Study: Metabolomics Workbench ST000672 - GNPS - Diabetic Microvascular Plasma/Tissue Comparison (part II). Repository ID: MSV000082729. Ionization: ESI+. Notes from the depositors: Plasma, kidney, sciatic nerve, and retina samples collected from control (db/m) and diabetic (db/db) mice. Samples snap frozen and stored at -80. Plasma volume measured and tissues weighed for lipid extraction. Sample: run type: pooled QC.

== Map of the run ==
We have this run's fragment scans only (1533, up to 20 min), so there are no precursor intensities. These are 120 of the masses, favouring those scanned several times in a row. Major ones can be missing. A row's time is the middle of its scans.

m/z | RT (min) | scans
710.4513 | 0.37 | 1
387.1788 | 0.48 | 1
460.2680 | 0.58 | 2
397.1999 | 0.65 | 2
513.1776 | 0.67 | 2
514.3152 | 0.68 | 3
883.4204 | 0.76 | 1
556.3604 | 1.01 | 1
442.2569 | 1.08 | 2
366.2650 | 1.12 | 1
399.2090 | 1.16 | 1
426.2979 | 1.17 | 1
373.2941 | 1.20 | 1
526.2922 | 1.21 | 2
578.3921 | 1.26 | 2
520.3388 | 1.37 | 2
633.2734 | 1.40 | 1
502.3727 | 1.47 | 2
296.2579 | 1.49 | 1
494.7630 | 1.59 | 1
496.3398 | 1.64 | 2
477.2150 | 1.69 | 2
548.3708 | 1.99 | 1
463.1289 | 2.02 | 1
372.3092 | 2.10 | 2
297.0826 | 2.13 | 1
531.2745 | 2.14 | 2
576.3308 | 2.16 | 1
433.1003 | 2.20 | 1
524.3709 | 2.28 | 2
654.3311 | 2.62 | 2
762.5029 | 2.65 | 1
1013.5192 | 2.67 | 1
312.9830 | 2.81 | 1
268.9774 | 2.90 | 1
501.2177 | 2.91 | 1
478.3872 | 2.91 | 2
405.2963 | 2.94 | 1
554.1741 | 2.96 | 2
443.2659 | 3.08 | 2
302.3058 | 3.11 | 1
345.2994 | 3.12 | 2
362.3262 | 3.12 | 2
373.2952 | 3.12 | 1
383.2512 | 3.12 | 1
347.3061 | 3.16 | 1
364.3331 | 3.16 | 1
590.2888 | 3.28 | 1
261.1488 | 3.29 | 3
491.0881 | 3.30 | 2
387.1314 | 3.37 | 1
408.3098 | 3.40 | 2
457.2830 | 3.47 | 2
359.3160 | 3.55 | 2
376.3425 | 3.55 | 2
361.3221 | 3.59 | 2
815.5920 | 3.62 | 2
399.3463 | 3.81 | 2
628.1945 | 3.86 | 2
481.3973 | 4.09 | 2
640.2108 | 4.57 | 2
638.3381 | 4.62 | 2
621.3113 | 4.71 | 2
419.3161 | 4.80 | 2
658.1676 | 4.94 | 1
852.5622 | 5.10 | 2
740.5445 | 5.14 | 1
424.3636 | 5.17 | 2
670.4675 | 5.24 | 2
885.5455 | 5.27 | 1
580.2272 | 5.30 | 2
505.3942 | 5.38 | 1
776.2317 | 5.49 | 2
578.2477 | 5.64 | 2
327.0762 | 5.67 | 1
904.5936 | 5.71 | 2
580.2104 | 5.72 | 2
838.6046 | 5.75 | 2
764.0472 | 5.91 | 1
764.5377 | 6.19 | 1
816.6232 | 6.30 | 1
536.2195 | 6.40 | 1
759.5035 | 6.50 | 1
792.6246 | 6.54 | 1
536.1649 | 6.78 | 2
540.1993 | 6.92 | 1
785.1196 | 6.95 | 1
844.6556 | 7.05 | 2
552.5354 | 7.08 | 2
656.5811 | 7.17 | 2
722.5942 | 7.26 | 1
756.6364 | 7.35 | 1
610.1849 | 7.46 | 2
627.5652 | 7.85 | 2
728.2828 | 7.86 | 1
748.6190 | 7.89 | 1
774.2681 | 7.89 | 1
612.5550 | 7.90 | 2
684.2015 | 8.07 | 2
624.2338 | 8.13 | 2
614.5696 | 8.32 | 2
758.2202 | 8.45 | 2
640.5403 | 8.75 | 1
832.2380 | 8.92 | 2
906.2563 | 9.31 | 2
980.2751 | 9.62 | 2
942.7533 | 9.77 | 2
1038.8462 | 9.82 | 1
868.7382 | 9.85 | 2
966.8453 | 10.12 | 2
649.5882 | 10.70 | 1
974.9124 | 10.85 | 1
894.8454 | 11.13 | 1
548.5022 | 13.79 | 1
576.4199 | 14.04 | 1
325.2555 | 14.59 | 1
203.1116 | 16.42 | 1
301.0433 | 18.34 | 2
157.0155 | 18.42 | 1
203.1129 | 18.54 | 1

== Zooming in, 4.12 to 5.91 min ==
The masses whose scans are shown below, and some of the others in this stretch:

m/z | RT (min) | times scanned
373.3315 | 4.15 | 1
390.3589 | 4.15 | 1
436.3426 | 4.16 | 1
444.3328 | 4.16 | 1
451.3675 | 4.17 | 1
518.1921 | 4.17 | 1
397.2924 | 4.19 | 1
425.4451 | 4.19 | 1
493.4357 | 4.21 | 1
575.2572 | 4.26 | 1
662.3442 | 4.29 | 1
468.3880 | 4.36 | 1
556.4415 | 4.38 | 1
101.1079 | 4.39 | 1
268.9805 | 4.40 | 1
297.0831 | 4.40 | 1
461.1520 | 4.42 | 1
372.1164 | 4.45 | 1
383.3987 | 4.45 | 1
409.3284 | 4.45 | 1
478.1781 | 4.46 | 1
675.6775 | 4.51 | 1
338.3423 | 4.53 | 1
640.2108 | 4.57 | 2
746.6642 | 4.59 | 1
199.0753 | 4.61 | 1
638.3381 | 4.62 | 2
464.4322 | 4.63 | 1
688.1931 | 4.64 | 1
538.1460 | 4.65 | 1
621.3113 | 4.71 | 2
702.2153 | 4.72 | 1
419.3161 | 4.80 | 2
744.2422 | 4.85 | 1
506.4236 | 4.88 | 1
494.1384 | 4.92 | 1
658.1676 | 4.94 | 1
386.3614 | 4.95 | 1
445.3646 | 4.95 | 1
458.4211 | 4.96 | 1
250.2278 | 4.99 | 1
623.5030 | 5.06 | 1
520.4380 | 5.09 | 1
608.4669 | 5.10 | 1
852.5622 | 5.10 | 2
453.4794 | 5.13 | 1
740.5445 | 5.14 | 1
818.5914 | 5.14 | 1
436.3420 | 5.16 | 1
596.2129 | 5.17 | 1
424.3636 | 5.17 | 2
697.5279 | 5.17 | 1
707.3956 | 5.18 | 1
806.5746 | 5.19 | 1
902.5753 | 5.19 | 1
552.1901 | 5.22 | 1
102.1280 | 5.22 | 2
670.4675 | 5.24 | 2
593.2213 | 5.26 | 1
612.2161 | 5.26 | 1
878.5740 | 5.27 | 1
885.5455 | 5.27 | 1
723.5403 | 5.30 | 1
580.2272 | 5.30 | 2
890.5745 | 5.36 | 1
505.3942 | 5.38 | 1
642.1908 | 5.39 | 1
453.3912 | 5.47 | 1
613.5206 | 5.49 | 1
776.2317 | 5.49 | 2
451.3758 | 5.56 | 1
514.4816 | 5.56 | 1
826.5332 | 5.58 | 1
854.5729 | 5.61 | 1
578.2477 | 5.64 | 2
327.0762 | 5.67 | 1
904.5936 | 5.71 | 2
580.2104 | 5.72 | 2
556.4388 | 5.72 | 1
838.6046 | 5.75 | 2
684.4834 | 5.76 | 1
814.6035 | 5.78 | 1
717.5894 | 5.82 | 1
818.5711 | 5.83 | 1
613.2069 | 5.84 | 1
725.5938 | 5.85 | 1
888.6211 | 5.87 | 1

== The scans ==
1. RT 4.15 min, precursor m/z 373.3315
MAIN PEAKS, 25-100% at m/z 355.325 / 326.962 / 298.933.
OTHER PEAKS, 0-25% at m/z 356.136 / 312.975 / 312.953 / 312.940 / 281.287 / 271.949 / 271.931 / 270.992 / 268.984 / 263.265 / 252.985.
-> Ion formula C22H45O4+; adduct and structure open. Another ion of the same compound would help confirm this.

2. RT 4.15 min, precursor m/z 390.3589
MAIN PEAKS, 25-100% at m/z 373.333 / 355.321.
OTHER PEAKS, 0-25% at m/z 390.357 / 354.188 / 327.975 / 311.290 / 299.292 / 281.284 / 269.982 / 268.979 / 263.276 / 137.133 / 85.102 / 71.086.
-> Likely formula C22H44O4 ([M+NH4]+, ion C22H48NO4+). Estimated probability 0.95. Likely class: Glycerolipids.
Fragment ions: 85.102 C6H13+; 281.284 C19H37O+; 355.321 C22H43O3+ loss of H2O + NH3; 373.333 C22H45O4+ loss of NH3; 390.357 precursor

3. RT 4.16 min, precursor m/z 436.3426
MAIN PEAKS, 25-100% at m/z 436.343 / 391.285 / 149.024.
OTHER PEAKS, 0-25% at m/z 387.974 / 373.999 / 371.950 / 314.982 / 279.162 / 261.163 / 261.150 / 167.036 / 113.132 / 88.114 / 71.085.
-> Best ion formula, uncertain: C26H46NO4+. This scan alone may not settle the call. Estimated probability 0.74.
Fragment ions: 149.024 C8H5O3+; 391.285 C24H39O4+ loss of C2H7N; 436.343 precursor
Structure candidates for C26H42O4 [M+NH4]+, most likely first: Dinonyl phthalate, CCCCCCCCCOC(=O)c1ccccc1C(=O)OCCCCCCCCC: 0.04; Octyl decyl phthalate, CCCCCCCCCCOC(=O)c1ccccc1C(=O)OCCCCCCCC: 0.04; bis(2-ethylheptyl) benzene-1,2-dicarboxylate, CCCCCC(CC)COC(=O)c1ccccc1C(=O)OCC(CC)CCCCC: 0.03; 2-octadecoxycarbonylbenzoic acid, CCCCCCCCCCCCCCCCCCOC(=O)c1ccccc1C(=O)O: 0.03; something else: 0.86

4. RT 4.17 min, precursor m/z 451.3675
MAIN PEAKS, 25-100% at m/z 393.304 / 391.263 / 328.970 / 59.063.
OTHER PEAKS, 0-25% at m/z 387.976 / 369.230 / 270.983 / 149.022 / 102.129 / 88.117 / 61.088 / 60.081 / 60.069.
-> By mass alone: 102.129 C6H16N+, 60.081 C3H10N+. Formula: undetermined. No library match.

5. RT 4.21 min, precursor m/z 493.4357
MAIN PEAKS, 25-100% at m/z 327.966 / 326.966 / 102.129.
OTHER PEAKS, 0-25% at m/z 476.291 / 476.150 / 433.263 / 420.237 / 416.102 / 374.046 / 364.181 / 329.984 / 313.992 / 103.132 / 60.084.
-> Best ion formula, uncertain: C30H57N2O3+.

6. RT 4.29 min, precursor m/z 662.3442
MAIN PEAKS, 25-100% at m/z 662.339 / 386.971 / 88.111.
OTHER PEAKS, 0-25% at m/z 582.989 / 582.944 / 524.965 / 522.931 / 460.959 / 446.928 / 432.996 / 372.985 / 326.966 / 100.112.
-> By mass alone: 100.112 C6H14N+, 88.111 C5H14N+. Formula: undetermined. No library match.

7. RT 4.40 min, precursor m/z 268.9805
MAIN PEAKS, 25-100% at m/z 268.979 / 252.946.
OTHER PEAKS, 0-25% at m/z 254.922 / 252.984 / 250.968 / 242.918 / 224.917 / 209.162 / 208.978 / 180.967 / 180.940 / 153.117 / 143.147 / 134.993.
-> Likely inorganic or metal-containing ion. Estimated probability 0.80.

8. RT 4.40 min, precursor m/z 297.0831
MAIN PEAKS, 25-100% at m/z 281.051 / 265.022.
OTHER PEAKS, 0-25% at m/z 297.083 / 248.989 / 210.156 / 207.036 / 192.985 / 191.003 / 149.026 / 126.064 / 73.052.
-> Likely siloxane background ion. Estimated probability 0.95.

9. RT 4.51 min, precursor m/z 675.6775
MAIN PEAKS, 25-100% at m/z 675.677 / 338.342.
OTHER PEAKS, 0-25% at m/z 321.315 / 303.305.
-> Ion formula C44H87N2O2+; adduct and structure open. Estimated probability 0.98. Likely class: Fatty Acyls.
Fragment ions: 303.305 C22H39+; 321.315 C22H41O+; 338.342 C22H44NO+; 675.677 precursor

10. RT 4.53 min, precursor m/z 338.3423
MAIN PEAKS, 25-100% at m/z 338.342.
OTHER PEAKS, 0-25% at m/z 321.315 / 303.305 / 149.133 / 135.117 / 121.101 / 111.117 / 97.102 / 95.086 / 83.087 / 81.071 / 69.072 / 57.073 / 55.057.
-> Ion formula C22H44NO+; adduct and structure open. Estimated probability 1.00. Likely class: Fatty Acyls.
Fragment ions: 81.071 C6H9+; 95.086 C7H11+; 97.102 C7H13+; 111.117 C8H15+; 121.101 C9H13+; 135.117 C10H15+; 149.133 C11H17+; 303.305 C22H39+ loss of H2O + NH3; 321.315 C22H41O+ loss of NH3; 338.342 precursor

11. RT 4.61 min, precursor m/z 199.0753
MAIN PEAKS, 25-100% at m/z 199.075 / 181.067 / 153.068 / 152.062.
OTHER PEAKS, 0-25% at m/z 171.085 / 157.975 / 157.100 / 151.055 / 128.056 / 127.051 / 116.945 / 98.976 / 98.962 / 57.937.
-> Likely formula C13H10O2 ([M+H]+, ion C13H11O2+).

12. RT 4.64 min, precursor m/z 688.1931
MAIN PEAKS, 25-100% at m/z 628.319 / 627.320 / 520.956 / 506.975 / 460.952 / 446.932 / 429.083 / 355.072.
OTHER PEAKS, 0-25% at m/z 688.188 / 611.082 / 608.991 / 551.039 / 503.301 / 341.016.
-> Likely siloxane background ion. This scan alone may not settle the call. Estimated probability 0.93.

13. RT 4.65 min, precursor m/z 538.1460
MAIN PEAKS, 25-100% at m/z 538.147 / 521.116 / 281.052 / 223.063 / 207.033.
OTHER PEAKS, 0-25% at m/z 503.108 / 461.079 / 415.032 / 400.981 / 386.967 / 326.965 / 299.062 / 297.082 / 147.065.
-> Likely siloxane background ion. Estimated probability 0.95.

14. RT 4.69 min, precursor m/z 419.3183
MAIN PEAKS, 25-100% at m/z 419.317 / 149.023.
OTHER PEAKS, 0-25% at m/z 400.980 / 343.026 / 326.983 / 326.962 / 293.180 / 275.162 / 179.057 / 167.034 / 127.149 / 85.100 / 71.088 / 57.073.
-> By mass alone: 127.149 C9H19+. Candidate ion formulas, none certain: C23H47O4S+, score 0.13. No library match.

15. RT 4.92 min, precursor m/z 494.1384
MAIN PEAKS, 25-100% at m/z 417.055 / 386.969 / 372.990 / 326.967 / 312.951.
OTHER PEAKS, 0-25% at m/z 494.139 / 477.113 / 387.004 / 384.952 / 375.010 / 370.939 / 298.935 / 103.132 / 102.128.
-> Precursor loses NH3 to 477.113. By mass alone: 102.128 C6H16N+. Formula: undetermined. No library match.

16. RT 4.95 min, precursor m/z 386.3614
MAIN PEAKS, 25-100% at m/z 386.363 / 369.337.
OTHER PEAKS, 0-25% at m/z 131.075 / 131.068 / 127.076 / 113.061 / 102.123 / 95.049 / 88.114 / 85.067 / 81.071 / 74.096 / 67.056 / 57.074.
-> Precursor loses NH3 to 369.337. Candidate ion formulas, none certain: C23H48NO3+, score 0.81. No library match.

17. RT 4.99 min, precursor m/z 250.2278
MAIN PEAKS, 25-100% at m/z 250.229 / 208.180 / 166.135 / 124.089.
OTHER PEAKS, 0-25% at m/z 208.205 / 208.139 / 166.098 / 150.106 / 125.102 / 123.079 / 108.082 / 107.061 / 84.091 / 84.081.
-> Likely formula C15H27N3 ([M+H]+, ion C15H28N3+). Estimated probability 0.85.
Fragment ions: 108.082 C7H10N+; 166.135 C9H16N3+ loss of C6H12; 208.180 C12H22N3+ loss of C3H6; 208.205 C14H26N+ loss of CH2N2; 250.229 precursor

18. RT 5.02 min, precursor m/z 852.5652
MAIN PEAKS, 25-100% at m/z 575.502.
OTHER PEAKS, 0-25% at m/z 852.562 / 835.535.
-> Likely formula C43H79O13P ([M+NH4]+, ion C43H83NO13P+). Estimated probability 0.97. Likely class: Glycerophospholipids.
Fragment ions: 575.502 C37H67O4+; 835.535 C43H80O13P+ loss of NH3; 852.562 precursor

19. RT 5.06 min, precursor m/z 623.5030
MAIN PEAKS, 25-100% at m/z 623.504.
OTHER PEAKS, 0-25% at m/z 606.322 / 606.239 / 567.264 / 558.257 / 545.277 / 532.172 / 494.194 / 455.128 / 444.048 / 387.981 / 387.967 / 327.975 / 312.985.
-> Formula: undetermined. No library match.

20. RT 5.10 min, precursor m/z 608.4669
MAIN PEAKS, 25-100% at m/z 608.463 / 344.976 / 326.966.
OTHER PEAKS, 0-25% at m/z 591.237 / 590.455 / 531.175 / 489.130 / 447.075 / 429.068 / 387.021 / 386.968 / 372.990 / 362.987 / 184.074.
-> Lipid: LPC 24:0 (C32H66NO7P, [M+H]+). Branching and the place of the chain on the backbone are not determined.
Fragment ions: 184.074 C5H15NO4P+; 590.455 C32H65NO6P+ loss of H2O; 608.463 precursor

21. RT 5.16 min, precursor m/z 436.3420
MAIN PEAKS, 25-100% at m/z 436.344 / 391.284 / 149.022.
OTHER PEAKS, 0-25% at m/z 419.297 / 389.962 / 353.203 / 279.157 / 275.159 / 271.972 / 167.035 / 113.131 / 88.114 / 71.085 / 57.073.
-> Ion formula C26H46NO4+; adduct and structure open. Another ion of the same compound would help confirm this. Estimated probability 0.96.
Fragment ions: 167.035 C8H7O4+; 391.284 C24H39O4+ loss of C2H7N; 436.344 precursor

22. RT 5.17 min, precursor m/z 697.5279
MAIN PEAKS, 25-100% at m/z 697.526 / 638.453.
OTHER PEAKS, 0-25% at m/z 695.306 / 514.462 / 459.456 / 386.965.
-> Lipid SM 32:1;O2 (C37H75N2O6P, [M+Na]+); chains and positions are not fixed. Estimated probability 0.94.
Fragment ions: 638.453 C34H66NNaO6P+ loss of C3H9N; 697.526 precursor

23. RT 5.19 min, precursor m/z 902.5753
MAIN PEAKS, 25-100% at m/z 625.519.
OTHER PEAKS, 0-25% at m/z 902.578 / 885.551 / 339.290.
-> Likely formula C47H81O13P ([M+NH4]+, ion C47H85NO13P+). Estimated probability 1.00. Likely class: Glycerophospholipids.
Fragment ions: 339.290 C21H39O3+; 885.551 C47H82O13P+ loss of NH3; 902.578 precursor

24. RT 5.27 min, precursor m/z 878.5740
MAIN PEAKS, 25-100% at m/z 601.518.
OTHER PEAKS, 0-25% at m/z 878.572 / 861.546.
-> Likely formula C45H81O13P ([M+NH4]+, ion C45H85NO13P+). Estimated probability 0.95. Likely class: Glycerophospholipids.
Fragment ions: 601.518 C39H69O4+; 861.546 C45H82O13P+ loss of NH3; 878.572 precursor

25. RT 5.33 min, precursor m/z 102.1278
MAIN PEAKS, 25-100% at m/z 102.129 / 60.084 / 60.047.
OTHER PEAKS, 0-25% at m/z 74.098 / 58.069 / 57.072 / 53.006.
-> Best ion formula, uncertain: C6H16N+.

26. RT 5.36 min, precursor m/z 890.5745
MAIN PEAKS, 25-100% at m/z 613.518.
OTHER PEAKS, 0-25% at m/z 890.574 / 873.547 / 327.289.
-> Likely formula C46H81O13P ([M+NH4]+, ion C46H85NO13P+). Estimated probability 0.99. Likely class: Glycerophospholipids.
Fragment ions: 327.289 C20H39O3+; 613.518 C40H69O4+; 873.547 C46H82O13P+ loss of NH3; 890.574 precursor

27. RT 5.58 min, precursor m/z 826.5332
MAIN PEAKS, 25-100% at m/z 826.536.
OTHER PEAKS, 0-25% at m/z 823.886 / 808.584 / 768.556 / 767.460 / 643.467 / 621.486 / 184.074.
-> Likely formula C46H78NO8P ([M+Na]+, ion C46H78NNaO8P+). Estimated probability 0.99. Likely class: Glycerophospholipids.
Fragment ions: 767.460 C43H69NaO8P+ loss of C3H9N; 826.536 precursor

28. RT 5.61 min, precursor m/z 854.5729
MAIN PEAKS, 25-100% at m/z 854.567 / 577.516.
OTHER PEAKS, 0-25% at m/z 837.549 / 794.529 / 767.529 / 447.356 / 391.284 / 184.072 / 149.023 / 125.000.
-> [M+NH4]+ of PI 34:1, C43H81O13P (rule-based lipid annotation).
Fragment ions: 837.549 C43H82O13P+ loss of NH3; 854.567 precursor

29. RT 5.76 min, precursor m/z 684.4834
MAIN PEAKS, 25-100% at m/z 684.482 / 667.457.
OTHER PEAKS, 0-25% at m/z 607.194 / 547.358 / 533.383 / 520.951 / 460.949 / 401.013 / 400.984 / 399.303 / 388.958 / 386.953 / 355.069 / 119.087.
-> Precursor loses NH3 to 667.457. Candidate ion formulas, none certain: C41H66NO7+, score 0.64; C34H71NO10P+, score 0.20. Under C41H66NO7+: peaks explained: 667.457 C41H63O7+, 533.383 C32H53O6+, 119.087 C9H11+. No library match.

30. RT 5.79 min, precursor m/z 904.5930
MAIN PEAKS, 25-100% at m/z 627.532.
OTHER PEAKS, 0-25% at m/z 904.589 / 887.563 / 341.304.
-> Likely formula C47H83O13P ([M+NH4]+, ion C47H87NO13P+). Estimated probability 0.99. Likely class: Glycerophospholipids.
Fragment ions: 341.304 C21H41O3+; 887.563 C47H84O13P+ loss of NH3; 904.589 precursor

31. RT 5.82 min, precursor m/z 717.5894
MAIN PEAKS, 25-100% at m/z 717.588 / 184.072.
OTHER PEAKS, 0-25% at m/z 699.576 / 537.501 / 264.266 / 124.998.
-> Level 3: SM 35:1;O2 | C40H81N2O6P | [M+H]+.

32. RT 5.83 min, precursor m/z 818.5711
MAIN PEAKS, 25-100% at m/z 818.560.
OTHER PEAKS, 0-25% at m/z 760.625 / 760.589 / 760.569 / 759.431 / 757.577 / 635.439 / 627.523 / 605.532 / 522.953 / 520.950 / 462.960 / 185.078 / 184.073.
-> Best ion formula, uncertain: C47H81NO8P+.

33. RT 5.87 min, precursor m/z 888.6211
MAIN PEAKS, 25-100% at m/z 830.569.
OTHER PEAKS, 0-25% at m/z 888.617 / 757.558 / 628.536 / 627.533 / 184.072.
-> Best ion formula, uncertain: C48H90NO11S+. This scan alone may not settle the call. Much of the strong signal is not assigned to this ion.

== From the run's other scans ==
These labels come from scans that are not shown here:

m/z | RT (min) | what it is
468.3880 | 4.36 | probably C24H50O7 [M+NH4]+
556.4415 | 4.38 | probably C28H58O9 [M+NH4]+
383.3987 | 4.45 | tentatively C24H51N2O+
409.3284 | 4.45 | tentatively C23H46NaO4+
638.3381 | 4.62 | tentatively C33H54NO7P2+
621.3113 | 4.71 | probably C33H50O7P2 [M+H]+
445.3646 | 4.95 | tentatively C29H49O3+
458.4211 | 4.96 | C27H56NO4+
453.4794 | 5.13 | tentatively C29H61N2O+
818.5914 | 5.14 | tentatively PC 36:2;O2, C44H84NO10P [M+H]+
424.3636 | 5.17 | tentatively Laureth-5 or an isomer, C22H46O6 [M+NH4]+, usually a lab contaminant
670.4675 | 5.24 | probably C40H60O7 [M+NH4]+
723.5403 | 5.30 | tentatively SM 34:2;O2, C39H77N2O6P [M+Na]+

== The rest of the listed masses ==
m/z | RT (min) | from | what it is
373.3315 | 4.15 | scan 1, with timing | probably [M+H]+ of the molecule that gives 390.3589 (C22H44O4)
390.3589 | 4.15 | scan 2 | probably C22H44O4 [M+NH4]+
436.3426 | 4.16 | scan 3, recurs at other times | tentatively C26H46NO4+ (perhaps background, or a peak's tail)
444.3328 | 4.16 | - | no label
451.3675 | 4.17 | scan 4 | no label
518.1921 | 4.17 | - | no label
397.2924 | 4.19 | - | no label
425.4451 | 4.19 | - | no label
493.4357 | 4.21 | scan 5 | tentatively C30H57N2O3+
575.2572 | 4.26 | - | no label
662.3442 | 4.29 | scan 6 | no label
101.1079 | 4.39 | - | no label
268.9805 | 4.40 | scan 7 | probably an inorganic or metal-containing ion
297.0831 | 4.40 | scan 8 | probably a siloxane background ion
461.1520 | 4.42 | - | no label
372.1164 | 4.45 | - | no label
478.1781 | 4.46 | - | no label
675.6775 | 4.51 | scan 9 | C44H87N2O2+
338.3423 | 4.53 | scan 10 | C22H44NO+
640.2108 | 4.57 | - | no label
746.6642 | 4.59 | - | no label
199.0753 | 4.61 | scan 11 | probably C13H10O2 [M+H]+
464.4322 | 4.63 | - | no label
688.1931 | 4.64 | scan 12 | probably a siloxane background ion
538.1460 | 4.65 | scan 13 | probably a siloxane background ion
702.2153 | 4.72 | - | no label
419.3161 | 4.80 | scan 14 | no label
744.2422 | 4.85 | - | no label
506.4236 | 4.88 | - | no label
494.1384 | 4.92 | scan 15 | no label
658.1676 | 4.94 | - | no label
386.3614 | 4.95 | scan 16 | no label
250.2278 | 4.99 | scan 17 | probably C15H27N3 [M+H]+
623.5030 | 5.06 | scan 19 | no label
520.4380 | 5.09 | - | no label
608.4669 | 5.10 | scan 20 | LPC 24:0, C32H66NO7P [M+H]+
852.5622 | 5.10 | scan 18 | probably C43H79O13P [M+NH4]+
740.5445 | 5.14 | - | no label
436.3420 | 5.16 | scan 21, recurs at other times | probably C26H46NO4+ (perhaps background, or a peak's tail)
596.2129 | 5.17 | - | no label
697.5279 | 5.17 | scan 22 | SM 32:1;O2, C37H75N2O6P [M+Na]+
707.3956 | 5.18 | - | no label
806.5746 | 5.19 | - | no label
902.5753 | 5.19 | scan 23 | probably C47H81O13P [M+NH4]+
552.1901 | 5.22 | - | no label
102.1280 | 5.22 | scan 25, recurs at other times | tentatively C6H16N+ (perhaps background, or a peak's tail)
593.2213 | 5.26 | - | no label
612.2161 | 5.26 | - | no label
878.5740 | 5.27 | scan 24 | probably C45H81O13P [M+NH4]+
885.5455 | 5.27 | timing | probably [M+H]+ of the molecule that gives 902.5753 (C47H81O13P)
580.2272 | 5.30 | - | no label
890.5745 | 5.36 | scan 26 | probably C46H81O13P [M+NH4]+
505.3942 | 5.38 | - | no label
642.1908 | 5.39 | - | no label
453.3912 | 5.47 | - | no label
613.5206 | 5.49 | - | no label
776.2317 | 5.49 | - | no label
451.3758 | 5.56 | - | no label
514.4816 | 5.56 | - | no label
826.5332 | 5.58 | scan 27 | probably C46H78NO8P [M+Na]+
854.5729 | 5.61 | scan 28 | PI 34:1, C43H81O13P [M+NH4]+
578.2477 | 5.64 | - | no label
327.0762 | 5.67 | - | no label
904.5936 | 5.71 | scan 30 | probably C47H83O13P [M+NH4]+
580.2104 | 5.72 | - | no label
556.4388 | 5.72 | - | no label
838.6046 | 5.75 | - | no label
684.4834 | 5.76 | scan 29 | no label
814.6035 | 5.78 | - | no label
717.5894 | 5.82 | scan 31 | SM 35:1;O2, C40H81N2O6P [M+H]+
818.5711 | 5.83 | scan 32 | tentatively C47H81NO8P+
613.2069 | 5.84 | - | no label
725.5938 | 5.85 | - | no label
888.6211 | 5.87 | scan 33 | tentatively C48H90NO11S+ (the spectrum may be mixed)

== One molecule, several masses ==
- At 4.15 min, 2 masses probably come from one molecule, C22H44O4: 390.3589 [M+NH4]+ and 373.3315 [M+H]+.
- At 5.19 min, 2 masses probably come from one molecule, C47H81O13P: 902.5753 [M+NH4]+ and 885.5455 [M+H]+.